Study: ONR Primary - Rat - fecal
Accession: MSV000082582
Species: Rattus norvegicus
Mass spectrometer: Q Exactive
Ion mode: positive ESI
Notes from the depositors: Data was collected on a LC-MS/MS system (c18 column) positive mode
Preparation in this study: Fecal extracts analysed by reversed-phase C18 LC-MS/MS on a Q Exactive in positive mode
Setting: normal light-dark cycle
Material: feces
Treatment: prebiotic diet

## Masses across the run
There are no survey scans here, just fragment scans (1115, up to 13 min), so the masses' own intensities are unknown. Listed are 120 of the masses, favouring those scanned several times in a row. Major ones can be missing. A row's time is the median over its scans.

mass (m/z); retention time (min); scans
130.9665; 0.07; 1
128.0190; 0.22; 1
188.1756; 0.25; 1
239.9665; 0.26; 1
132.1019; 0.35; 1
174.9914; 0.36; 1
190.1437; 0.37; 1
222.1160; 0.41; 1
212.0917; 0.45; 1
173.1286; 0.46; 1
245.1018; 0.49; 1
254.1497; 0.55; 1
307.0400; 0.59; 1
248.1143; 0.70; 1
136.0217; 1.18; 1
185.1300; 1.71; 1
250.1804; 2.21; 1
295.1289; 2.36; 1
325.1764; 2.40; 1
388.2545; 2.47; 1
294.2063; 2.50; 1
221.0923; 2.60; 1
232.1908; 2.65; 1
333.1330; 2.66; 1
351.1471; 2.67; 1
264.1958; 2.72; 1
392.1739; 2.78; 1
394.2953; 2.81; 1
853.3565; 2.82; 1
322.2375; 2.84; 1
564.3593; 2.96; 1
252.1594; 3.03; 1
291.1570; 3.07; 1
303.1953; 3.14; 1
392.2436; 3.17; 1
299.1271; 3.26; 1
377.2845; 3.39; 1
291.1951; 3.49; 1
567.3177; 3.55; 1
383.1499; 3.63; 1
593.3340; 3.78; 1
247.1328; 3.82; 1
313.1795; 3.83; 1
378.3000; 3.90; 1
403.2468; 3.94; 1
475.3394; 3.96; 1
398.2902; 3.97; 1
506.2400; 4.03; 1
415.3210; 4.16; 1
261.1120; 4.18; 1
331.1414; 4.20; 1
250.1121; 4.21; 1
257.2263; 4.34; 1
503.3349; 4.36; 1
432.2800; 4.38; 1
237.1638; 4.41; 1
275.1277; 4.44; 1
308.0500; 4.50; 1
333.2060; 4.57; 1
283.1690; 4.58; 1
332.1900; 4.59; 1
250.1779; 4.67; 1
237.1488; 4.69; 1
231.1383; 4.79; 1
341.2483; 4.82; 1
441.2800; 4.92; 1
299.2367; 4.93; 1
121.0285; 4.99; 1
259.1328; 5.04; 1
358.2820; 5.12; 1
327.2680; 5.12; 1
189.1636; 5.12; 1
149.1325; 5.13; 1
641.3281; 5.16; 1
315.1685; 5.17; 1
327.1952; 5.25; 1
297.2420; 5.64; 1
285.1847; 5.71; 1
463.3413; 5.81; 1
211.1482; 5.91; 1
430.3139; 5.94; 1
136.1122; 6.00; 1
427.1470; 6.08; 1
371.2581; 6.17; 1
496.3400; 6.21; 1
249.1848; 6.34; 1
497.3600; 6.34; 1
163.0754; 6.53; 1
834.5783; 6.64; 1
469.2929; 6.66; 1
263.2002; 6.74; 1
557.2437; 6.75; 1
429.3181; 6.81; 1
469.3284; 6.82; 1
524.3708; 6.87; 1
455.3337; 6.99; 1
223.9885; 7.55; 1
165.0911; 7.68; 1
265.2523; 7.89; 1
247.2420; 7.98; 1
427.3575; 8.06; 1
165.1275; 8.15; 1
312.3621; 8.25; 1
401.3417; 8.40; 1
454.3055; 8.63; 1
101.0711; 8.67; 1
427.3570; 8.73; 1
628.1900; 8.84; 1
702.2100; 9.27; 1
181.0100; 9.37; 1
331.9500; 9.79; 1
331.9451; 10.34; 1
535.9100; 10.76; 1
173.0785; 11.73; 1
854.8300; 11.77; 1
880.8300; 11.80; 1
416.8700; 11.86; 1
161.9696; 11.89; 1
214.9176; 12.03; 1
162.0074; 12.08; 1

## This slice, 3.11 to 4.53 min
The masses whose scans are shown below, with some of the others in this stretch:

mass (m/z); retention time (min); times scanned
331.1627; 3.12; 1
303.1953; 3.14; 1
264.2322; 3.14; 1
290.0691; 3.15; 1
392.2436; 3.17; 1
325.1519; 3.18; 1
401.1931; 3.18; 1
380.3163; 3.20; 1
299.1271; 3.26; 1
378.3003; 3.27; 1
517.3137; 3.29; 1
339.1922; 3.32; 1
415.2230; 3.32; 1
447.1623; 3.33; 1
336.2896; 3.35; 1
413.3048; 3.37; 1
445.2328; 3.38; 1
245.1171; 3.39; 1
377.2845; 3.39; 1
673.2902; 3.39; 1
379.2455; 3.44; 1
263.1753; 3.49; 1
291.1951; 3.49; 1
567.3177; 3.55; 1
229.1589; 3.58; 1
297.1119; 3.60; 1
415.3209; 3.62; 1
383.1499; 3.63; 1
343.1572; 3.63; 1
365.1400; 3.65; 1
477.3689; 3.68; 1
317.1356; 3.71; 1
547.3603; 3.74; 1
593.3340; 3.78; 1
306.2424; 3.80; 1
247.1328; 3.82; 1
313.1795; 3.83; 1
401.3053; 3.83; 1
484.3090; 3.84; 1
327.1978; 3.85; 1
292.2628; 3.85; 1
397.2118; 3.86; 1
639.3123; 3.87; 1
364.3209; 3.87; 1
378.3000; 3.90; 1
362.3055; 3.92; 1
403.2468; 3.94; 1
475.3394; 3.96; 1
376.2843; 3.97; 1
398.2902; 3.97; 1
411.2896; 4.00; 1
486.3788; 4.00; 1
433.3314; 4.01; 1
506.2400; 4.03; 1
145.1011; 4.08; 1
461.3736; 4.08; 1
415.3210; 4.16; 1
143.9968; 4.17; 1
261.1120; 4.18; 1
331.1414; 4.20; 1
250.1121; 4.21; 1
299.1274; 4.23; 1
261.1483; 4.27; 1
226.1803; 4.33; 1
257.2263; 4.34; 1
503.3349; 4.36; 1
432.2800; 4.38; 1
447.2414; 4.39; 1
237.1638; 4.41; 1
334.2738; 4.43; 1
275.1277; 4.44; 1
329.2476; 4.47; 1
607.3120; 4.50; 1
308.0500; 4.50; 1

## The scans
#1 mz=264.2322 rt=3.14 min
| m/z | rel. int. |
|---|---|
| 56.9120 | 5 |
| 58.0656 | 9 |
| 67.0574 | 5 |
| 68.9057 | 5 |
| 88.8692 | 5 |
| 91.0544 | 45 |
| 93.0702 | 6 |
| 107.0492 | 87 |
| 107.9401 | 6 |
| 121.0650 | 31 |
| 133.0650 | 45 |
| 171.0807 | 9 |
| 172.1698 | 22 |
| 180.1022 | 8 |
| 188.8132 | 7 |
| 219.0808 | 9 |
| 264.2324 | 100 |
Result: Likely formula C17H30NO ([M]+, ion C17H30NO+).
Candidates for C17H30NO [M]+, with the chance of each: 0.18 C[N+](C)(CCCCCCCCO)Cc1ccccc1 (in silico); 0.82 not listed
Peaks: m/z 58.0656 C3H8N+; m/z 91.0544 C7H7+; m/z 93.0702 C7H9+; m/z 107.0492 C7H7O+; m/z 121.0650 C8H9O+; m/z 133.0650 C9H9O+; m/z 172.1698 C10H22NO+; m/z 264.2324 C17H30NO+ precursor

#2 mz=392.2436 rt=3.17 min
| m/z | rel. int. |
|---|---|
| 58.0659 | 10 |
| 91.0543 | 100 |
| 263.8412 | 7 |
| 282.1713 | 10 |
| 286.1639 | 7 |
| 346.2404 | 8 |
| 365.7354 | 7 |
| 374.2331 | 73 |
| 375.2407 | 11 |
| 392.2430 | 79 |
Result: The ion is C22H34NO5+.
Peaks: m/z 58.0659 C3H8N+; m/z 91.0543 C7H7+; m/z 282.1713 C15H24NO4+; m/z 374.2331 C22H32NO4+; m/z 375.2407 C22H33NO4+•; m/z 392.2430 C22H34NO5+ precursor

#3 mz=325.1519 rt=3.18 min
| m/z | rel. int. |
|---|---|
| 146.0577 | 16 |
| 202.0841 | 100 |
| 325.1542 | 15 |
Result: The ion is C17H22N2NaO3+.
Peaks: m/z 146.0577 C7H9NNaO+; m/z 202.0841 C10H13NNaO2+; m/z 325.1542 C17H22N2NaO3+ precursor

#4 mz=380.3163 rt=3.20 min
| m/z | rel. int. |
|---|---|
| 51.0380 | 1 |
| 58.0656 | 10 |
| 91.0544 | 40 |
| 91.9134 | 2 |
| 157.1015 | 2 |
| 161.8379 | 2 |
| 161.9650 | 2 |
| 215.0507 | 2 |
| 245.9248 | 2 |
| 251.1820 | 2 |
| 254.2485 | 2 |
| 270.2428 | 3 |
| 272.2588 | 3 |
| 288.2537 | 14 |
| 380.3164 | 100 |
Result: The ion is C23H42NO3+.
Peaks: m/z 58.0656 C3H8N+; m/z 91.0544 C7H7+; m/z 157.1015 C12H13+; m/z 254.2485 C16H32NO+; m/z 270.2428 C16H32NO2+; m/z 272.2588 C16H34NO2+; m/z 288.2537 C16H34NO3+; m/z 380.3164 C23H42NO3+ precursor

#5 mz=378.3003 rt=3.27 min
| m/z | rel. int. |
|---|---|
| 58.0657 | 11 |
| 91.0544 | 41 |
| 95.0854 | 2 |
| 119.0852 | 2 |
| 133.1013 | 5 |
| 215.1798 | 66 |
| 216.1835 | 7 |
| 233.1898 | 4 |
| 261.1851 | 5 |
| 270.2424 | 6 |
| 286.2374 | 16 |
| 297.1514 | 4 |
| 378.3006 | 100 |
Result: Likely formula C23H40NO3 ([M]+, ion C23H40NO3+).
Candidates for C23H40NO3 [M]+, with the chance of each: 0.17 C[N+](C)(CCCCCCCCCCCCC(O)C(=O)O)Cc1ccccc1 (in silico); 0.83 not listed
Peaks: m/z 58.0657 C3H8N+; m/z 91.0544 C7H7+; m/z 133.1013 C10H13+; m/z 215.1798 C16H23+; m/z 233.1898 C16H25O+; m/z 261.1851 C17H25O2+; m/z 270.2424 C16H32NO2+; m/z 286.2374 C16H32NO3+; m/z 378.3006 C23H40NO3+ precursor

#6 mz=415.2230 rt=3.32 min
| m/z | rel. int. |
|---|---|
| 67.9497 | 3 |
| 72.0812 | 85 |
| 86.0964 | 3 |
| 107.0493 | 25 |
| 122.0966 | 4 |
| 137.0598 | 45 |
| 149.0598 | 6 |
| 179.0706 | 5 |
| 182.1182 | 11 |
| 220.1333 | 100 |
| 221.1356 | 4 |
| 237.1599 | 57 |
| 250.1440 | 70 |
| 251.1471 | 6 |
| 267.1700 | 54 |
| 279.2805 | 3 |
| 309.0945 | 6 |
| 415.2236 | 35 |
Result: Likely formula C23H30N2O5 ([M+H]+, ion C23H31N2O5+). Likely class: Phenols.
Candidates for C23H30N2O5 [M+H]+, with the chance of each: 0.21 COc1cc(CCC(=O)NCCCCNC(=O)CCc2ccc(O)cc2)ccc1O (in silico); 0.79 not listed
Peaks: m/z 72.0812 C4H10N+; m/z 107.0493 C7H7O+; m/z 122.0966 C8H12N+; m/z 137.0598 C8H9O2+; m/z 149.0598 C9H9O2+; m/z 179.0706 C10H11O3+; m/z 182.1182 C10H16NO2+; m/z 220.1333 C13H18NO2+; m/z 237.1599 C13H21N2O2+; m/z 250.1440 C14H20NO3+; m/z 267.1700 C14H23N2O3+; m/z 415.2236 C23H31N2O5+ precursor

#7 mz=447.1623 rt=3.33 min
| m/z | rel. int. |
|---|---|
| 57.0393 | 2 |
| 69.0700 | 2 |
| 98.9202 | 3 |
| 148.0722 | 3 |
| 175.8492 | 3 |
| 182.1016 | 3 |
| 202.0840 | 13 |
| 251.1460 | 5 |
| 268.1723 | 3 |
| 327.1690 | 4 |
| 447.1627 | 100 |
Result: Fragments with one fitting formula: 69.0700 C5H9+.

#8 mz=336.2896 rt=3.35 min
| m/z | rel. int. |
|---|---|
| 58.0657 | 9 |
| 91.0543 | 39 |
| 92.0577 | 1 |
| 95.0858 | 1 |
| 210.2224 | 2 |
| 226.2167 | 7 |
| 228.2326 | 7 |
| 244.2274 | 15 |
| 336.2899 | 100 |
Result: Likely formula C21H38NO2 ([M]+, ion C21H38NO2+). Likely class: Benzene and substituted derivatives.
Candidates for C21H38NO2 [M]+, with the chance of each: 0.18 C[N+](C)(CCCCCCCCCCC(O)CO)Cc1ccccc1 (in silico); 0.82 not listed
Peaks: m/z 58.0657 C3H8N+; m/z 91.0543 C7H7+; m/z 210.2224 C14H28N+; m/z 226.2167 C14H28NO+; m/z 228.2326 C14H30NO+; m/z 244.2274 C14H30NO2+; m/z 336.2899 C21H38NO2+ precursor

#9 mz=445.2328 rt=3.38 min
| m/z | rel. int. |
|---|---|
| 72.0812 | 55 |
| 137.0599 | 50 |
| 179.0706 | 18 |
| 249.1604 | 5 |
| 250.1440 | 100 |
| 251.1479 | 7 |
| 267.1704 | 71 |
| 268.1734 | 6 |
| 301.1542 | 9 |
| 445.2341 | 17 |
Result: Tentatively JBIR-94, COc1cc(CCC(=O)NCCCCNC(=O)CCc2ccc(O)c(OC)c2)ccc1O (C24H32N2O6, [M+H]+). Likely class: Phenols.
Candidates for C24H32N2O6 [M+H]+, with the chance of each: 0.70 JBIR-94, COc1cc(CCC(=O)NCCCCNC(=O)CCc2ccc(O)c(OC)c2)ccc1O; 0.30 not listed
Peaks: m/z 72.0812 C4H10N+; m/z 137.0599 C8H9O2+; m/z 179.0706 C10H11O3+; m/z 249.1604 C14H21N2O2+; m/z 250.1440 C14H20NO3+; m/z 267.1704 C14H23N2O3+; m/z 301.1542 C17H21N2O3+; m/z 445.2341 C24H33N2O6+ precursor

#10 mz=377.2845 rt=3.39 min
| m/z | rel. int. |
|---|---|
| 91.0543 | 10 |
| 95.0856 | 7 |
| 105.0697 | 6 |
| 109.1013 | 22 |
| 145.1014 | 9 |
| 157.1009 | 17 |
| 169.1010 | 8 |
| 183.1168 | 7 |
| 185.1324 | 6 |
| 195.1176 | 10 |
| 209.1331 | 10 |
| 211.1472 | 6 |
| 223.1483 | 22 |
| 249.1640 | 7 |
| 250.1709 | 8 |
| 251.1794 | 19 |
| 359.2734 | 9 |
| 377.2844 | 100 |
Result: The ion is C27H37O+. Likely class: Steroids and steroid derivatives.
Peaks: m/z 91.0543 C7H7+; m/z 95.0856 C7H11+; m/z 105.0697 C8H9+; m/z 109.1013 C8H13+; m/z 145.1014 C11H13+; m/z 157.1009 C12H13+; m/z 169.1010 C13H13+; m/z 183.1168 C14H15+; m/z 185.1324 C14H17+; m/z 195.1176 C15H15+; m/z 209.1331 C16H17+; m/z 223.1483 C17H19+; m/z 249.1640 C19H21+; m/z 250.1709 C19H22+•; m/z 251.1794 C19H23+; m/z 359.2734 C27H35+; m/z 377.2844 C27H37O+ precursor

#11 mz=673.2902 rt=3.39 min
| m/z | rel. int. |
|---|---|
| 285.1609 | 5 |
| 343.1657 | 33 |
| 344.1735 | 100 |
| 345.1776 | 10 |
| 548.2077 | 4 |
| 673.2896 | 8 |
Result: Ranked ion formulas (unconfirmed): C41H41N2O7+ 0.11.

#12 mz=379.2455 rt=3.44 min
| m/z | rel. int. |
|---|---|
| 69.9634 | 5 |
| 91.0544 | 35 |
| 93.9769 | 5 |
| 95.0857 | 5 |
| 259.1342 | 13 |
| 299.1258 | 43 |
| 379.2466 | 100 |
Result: Fragments with one fitting formula: 95.0857 C7H11+, 91.0544 C7H7+. Often a marker: 91.0544 (benzyl or tropylium); isomers are possible.

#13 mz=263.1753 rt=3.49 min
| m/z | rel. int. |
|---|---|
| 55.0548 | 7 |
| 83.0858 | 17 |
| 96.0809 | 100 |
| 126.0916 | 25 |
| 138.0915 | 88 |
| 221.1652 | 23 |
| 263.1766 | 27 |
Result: Tentative composition C15H23N2O2+.
Peaks: m/z 55.0548 C4H7+; m/z 83.0858 C6H11+; m/z 96.0809 C6H10N+; m/z 126.0916 C7H12NO+; m/z 138.0915 C8H12NO+; m/z 221.1652 C13H21N2O+; m/z 263.1766 C15H23N2O2+ precursor

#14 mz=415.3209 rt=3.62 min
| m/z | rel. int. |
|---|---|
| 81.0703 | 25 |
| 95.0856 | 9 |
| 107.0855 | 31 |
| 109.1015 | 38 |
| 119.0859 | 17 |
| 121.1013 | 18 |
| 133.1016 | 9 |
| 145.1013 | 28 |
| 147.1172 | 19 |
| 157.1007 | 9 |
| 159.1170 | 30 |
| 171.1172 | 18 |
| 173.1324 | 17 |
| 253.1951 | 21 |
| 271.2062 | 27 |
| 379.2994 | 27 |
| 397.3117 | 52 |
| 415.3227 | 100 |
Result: Level 3: related to the [M+H-2H2O]+ ion of 2alpha,3beta,12alpha,21,24(R),25-Hexahydroxylanost-8-ene, CC(C)(O)C(O)CCC(CO)C1CCC2(C)C3=C(CC(O)C12C)C1(C)CC(O)C(O)C(C)(C)C1CC3, with -C3H6O (-58.0419 Da). (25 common, 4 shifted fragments) That gives C27H43O3+. Treat the relationship as a lead only.
Peaks: m/z 81.0703 C6H9+; m/z 95.0856 C7H11+; m/z 107.0855 C8H11+; m/z 109.1015 C8H13+; m/z 119.0859 C9H11+; m/z 121.1013 C9H13+; m/z 133.1016 C10H13+; m/z 145.1013 C11H13+; m/z 147.1172 C11H15+; m/z 157.1007 C12H13+; m/z 159.1170 C12H15+; m/z 171.1172 C13H15+; m/z 173.1324 C13H17+; m/z 271.2062 C19H27O+; m/z 379.2994 C27H39O+; m/z 397.3117 C27H41O2+; m/z 415.3227 C27H43O3+ precursor

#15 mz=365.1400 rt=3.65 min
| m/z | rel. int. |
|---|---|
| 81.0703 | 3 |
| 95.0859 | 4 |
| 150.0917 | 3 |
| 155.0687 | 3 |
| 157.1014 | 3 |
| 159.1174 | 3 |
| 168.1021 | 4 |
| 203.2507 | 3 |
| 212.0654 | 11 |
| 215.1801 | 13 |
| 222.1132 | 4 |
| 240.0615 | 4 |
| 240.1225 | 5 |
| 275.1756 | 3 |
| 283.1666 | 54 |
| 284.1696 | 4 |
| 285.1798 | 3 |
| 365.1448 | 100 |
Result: Fragments with one fitting formula: 159.1174 C12H15+, 157.1014 C12H13+, 150.0917 C9H12NO+, 95.0859 C7H11+, 81.0703 C6H9+.

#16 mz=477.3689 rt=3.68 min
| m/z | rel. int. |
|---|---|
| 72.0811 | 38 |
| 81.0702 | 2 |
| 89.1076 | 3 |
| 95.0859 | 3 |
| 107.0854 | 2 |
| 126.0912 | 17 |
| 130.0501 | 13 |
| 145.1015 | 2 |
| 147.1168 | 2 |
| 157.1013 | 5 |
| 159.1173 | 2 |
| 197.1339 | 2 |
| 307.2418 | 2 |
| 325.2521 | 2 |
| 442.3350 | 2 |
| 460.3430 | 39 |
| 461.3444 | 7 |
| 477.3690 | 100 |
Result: Likely formula C28H48N2O4 ([M+H]+, ion C28H49N2O4+). Likely class: Steroids and steroid derivatives.
Candidates for C28H48N2O4 [M+H]+, with the chance of each: 0.11 CC(CCC(=O)NCCCCN)C1CCC2C3C(=O)C(O)C4CC(O)CCC4(C)C3CCC12C (in silico); 0.03 CC(CCC(=O)NCCCCN)C1CCC2C3C(=O)CC4CC(O)CCC4(C)C3CC(O)C12C (in silico); 0.86 not listed
Peaks: m/z 72.0811 C4H10N+; m/z 81.0702 C6H9+; m/z 89.1076 C4H13N2+; m/z 95.0859 C7H11+; m/z 107.0854 C8H11+; m/z 126.0912 C7H12NO+; m/z 130.0501 C5H8NO3+; m/z 145.1015 C11H13+; m/z 147.1168 C11H15+; m/z 157.1013 C12H13+; m/z 159.1173 C12H15+; m/z 460.3430 C28H46NO4+; m/z 477.3690 C28H49N2O4+ precursor

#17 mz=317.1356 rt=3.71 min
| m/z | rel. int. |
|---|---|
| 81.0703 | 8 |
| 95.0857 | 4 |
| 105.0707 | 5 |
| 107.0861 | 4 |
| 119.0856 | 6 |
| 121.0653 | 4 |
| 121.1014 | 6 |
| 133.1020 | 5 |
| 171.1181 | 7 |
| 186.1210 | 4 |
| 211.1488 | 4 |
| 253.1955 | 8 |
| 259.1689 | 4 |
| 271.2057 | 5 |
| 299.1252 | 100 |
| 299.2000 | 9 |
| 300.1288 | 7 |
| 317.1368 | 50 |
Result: Likely formula C16H22O5 ([M+Na]+, ion C16H22NaO5+).
Peaks: m/z 81.0703 C6H9+; m/z 95.0857 C7H11+; m/z 105.0707 C8H9+; m/z 107.0861 C8H11+; m/z 119.0856 C9H11+; m/z 121.1014 C9H13+; m/z 133.1020 C10H13+; m/z 299.1252 C16H20NaO4+; m/z 317.1368 C16H22NaO5+ precursor

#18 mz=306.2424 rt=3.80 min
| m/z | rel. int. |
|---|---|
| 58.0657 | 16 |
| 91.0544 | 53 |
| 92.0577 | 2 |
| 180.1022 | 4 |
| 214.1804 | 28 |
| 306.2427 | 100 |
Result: Likely formula C19H32NO2 ([M]+, ion C19H32NO2+). Likely class: Benzene and substituted derivatives.
Candidates for C19H32NO2 [M]+, with the chance of each: 0.21 C[N+](C)(CCCCCCCCCC(=O)O)Cc1ccccc1 (in silico); 0.79 not listed
Peaks: m/z 58.0657 C3H8N+; m/z 91.0544 C7H7+; m/z 180.1022 C10H14NO2+; m/z 214.1804 C12H24NO2+; m/z 306.2427 C19H32NO2+ precursor

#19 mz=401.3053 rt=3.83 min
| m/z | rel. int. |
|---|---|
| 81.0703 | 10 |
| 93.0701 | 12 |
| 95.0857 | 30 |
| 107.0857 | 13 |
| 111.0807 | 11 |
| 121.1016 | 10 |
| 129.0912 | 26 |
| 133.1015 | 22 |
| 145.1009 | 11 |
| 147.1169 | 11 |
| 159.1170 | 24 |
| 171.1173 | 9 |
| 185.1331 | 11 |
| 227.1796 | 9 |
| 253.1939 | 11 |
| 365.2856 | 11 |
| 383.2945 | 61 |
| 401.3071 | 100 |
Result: The ion is C26H41O3+. Likely class: Steroids and steroid derivatives.
Peaks: m/z 81.0703 C6H9+; m/z 93.0701 C7H9+; m/z 95.0857 C7H11+; m/z 107.0857 C8H11+; m/z 111.0807 C7H11O+; m/z 121.1016 C9H13+; m/z 129.0912 C7H13O2+; m/z 133.1015 C10H13+; m/z 145.1009 C11H13+; m/z 147.1169 C11H15+; m/z 159.1170 C12H15+; m/z 171.1173 C13H15+; m/z 185.1331 C14H17+; m/z 227.1796 C17H23+; m/z 365.2856 C26H37O+; m/z 383.2945 C26H39O2+; m/z 401.3071 C26H41O3+ precursor

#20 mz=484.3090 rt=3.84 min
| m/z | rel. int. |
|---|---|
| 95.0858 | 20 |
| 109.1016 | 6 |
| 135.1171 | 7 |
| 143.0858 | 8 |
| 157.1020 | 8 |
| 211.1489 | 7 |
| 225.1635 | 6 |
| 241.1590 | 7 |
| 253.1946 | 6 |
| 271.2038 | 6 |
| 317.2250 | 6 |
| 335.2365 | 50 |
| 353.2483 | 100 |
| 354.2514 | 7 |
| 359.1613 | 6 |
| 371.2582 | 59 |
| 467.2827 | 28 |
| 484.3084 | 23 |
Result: The ion is best explained as C26H46NO5S+.
Peaks: m/z 95.0858 C7H11+; m/z 109.1016 C8H13+; m/z 135.1171 C10H15+; m/z 143.0858 C11H11+; m/z 157.1020 C12H13+; m/z 211.1489 C16H19+; m/z 225.1635 C17H21+; m/z 241.1590 C17H21O+; m/z 253.1946 C19H25+; m/z 335.2365 C24H31O+; m/z 353.2483 C24H33O2+; m/z 371.2582 C24H35O3+; m/z 467.2827 C26H43O5S+; m/z 484.3084 C26H46NO5S+ precursor

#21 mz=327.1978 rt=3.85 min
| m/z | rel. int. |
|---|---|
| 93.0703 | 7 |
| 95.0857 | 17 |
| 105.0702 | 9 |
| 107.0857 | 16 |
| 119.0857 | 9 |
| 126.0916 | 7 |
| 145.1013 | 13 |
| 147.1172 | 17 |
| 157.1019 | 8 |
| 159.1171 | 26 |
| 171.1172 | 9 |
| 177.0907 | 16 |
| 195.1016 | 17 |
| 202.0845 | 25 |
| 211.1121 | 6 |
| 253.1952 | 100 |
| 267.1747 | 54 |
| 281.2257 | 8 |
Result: Fragments with one fitting formula: 171.1172 C13H15+, 159.1171 C12H15+, 157.1019 C12H13+, 147.1172 C11H15+, 126.0916 C7H12NO+, 119.0857 C9H11+, 107.0857 C8H11+, 105.0702 C8H9+, 95.0857 C7H11+, 93.0703 C7H9+.

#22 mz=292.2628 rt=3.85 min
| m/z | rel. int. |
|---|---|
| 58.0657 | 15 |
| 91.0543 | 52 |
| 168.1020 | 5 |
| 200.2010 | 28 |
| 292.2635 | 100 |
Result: Likely formula C19H34NO ([M]+, ion C19H34NO+). Likely class: Benzene and substituted derivatives.
Candidates for C19H34NO [M]+, with the chance of each: 0.22 C[N+](C)(CCCCCCCCCCO)Cc1ccccc1 (in silico); 0.78 not listed
Peaks: m/z 58.0657 C3H8N+; m/z 91.0543 C7H7+; m/z 200.2010 C12H26NO+; m/z 292.2635 C19H34NO+ precursor

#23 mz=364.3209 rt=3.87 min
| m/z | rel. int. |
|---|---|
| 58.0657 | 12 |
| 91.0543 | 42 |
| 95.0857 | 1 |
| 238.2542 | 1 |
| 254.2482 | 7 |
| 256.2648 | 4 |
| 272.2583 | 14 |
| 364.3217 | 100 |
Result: The ion is C23H42NO2+. Likely class: Benzene and substituted derivatives.
Peaks: m/z 58.0657 C3H8N+; m/z 91.0543 C7H7+; m/z 254.2482 C16H32NO+; m/z 256.2648 C16H34NO+; m/z 272.2583 C16H34NO2+; m/z 364.3217 C23H42NO2+ precursor

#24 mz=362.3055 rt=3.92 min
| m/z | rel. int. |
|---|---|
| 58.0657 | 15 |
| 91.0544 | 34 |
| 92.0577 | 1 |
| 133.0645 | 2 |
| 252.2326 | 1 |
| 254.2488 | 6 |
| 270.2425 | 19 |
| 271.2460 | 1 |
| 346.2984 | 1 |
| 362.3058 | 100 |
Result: The ion is C23H40NO2+. Likely class: Benzene and substituted derivatives.
Peaks: m/z 58.0657 C3H8N+; m/z 91.0544 C7H7+; m/z 133.0645 C9H9O+; m/z 254.2488 C16H32NO+; m/z 270.2425 C16H32NO2+; m/z 362.3058 C23H40NO2+ precursor

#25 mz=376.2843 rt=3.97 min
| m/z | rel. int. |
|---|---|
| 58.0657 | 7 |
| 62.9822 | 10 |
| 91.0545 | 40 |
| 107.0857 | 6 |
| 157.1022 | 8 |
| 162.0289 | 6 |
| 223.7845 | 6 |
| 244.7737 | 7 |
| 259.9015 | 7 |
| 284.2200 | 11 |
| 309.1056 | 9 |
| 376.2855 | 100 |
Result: The ion is C23H38NO3+.
Peaks: m/z 58.0657 C3H8N+; m/z 91.0545 C7H7+; m/z 107.0857 C8H11+; m/z 157.1022 C12H13+; m/z 376.2855 C23H38NO3+ precursor

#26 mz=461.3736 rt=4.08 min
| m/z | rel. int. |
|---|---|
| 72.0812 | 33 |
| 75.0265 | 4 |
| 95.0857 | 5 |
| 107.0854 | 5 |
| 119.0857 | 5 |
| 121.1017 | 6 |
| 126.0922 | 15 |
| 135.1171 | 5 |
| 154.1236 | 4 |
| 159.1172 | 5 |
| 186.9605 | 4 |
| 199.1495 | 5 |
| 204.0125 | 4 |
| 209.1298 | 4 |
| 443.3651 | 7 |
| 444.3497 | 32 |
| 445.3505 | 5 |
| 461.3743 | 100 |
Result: Likely formula C28H48N2O3 ([M+H]+, ion C28H49N2O3+).
Candidates for C28H48N2O3 [M+H]+, with the chance of each: 0.13 CC(=CCC(=O)NCCCCN)C1CCC2C3C(O)CC4CC(O)CCC4(C)C3CCC12C (in silico); 0.87 not listed
Peaks: m/z 72.0812 C4H10N+; m/z 95.0857 C7H11+; m/z 107.0854 C8H11+; m/z 119.0857 C9H11+; m/z 121.1017 C9H13+; m/z 126.0922 C7H12NO+; m/z 135.1171 C10H15+; m/z 154.1236 C9H16NO+; m/z 159.1172 C12H15+; m/z 443.3651 C28H47N2O2+; m/z 444.3497 C28H46NO3+; m/z 461.3743 C28H49N2O3+ precursor

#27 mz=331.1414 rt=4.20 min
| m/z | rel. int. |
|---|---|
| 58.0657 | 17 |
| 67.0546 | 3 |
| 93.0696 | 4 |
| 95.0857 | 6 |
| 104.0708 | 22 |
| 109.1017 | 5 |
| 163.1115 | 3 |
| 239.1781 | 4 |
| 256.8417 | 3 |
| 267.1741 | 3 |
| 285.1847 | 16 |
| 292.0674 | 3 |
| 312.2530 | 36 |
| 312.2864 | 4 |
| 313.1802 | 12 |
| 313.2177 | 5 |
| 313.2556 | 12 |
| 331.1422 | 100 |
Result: Tentative composition C19H20N2NaO2+. This ion alone may not settle the call.

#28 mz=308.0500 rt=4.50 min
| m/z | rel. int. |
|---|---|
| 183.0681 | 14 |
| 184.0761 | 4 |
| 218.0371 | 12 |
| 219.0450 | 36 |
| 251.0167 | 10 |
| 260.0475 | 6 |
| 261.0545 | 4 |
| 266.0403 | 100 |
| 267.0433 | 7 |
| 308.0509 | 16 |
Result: Ranked ion formulas (unconfirmed): C15H15ClNO2S+ 0.28. Mass differences fit C2H2O to 266.0403.

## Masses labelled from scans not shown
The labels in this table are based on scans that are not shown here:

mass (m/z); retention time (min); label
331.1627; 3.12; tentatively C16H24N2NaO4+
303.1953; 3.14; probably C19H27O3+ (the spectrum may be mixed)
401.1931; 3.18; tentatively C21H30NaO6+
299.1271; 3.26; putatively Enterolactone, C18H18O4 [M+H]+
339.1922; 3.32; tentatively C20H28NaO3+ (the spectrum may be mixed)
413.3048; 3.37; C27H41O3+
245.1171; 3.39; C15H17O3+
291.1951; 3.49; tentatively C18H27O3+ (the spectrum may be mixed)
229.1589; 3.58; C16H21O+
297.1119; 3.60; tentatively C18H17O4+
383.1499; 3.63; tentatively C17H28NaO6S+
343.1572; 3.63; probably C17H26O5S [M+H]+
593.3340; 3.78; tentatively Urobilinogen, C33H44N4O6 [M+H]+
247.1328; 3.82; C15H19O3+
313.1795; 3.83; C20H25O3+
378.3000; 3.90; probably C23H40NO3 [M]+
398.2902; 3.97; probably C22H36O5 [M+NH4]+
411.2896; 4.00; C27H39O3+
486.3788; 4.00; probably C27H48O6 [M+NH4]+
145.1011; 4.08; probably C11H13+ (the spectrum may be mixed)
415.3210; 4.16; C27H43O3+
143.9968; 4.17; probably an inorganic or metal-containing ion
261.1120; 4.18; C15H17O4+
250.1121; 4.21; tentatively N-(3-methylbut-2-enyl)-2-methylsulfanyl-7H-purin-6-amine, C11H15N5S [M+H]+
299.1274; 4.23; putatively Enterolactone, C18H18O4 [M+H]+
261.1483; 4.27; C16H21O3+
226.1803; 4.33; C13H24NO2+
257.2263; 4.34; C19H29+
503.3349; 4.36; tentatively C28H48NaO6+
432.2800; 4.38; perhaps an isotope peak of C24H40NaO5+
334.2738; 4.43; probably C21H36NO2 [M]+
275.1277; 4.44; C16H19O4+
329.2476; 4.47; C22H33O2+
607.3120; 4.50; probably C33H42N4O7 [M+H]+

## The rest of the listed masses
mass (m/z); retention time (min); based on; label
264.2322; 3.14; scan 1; probably C17H30NO [M]+
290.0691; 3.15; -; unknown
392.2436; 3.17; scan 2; C22H34NO5+
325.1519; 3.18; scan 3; C17H22N2NaO3+
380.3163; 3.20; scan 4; C23H42NO3+
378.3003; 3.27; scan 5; probably C23H40NO3 [M]+
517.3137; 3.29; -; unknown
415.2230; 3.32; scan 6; probably C23H30N2O5 [M+H]+
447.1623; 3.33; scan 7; unknown
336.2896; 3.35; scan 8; probably C21H38NO2 [M]+
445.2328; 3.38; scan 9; tentatively JBIR-94, C24H32N2O6 [M+H]+
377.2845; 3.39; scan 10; C27H37O+
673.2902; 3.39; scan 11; unknown
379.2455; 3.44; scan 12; unknown
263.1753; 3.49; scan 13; tentatively C15H23N2O2+
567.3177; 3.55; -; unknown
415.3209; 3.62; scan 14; C27H43O3+
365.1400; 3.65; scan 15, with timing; probably [M+Na]+ of the molecule that gives 343.1572 (C17H26O5S)
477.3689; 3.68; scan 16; probably C28H48N2O4 [M+H]+
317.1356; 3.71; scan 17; probably C16H22O5 [M+Na]+
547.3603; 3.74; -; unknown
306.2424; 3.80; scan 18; probably C19H32NO2 [M]+
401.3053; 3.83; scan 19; C26H41O3+
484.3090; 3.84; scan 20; C26H46NO5S+
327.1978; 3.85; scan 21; unknown
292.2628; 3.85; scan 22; probably C19H34NO [M]+
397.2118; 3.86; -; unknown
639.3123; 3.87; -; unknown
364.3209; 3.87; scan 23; C23H42NO2+
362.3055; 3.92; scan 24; C23H40NO2+
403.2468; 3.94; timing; probably [M+Na]+ of the molecule that gives 398.2902 (C22H36O5)
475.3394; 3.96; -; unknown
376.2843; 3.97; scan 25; C23H38NO3+
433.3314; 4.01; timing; probably [M+H-2H2O]+ of the molecule that gives 486.3788 (C27H48O6)
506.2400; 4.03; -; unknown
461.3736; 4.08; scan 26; probably C28H48N2O3 [M+H]+
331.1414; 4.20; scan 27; tentatively C19H20N2NaO2+
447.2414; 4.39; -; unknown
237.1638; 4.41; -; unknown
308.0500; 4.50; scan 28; unknown

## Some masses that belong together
- At 3.63 min, 2 masses probably come from one molecule, C17H26O5S: 343.1572 [M+H]+ and 365.1400 [M+Na]+.
- At 3.97 min, 2 masses probably come from one molecule, C22H36O5: 398.2902 [M+NH4]+ and 403.2468 [M+Na]+.
- At 4.00 min, 2 masses probably come from one molecule, C27H48O6: 486.3788 [M+NH4]+ and 433.3314 [M+H-2H2O]+.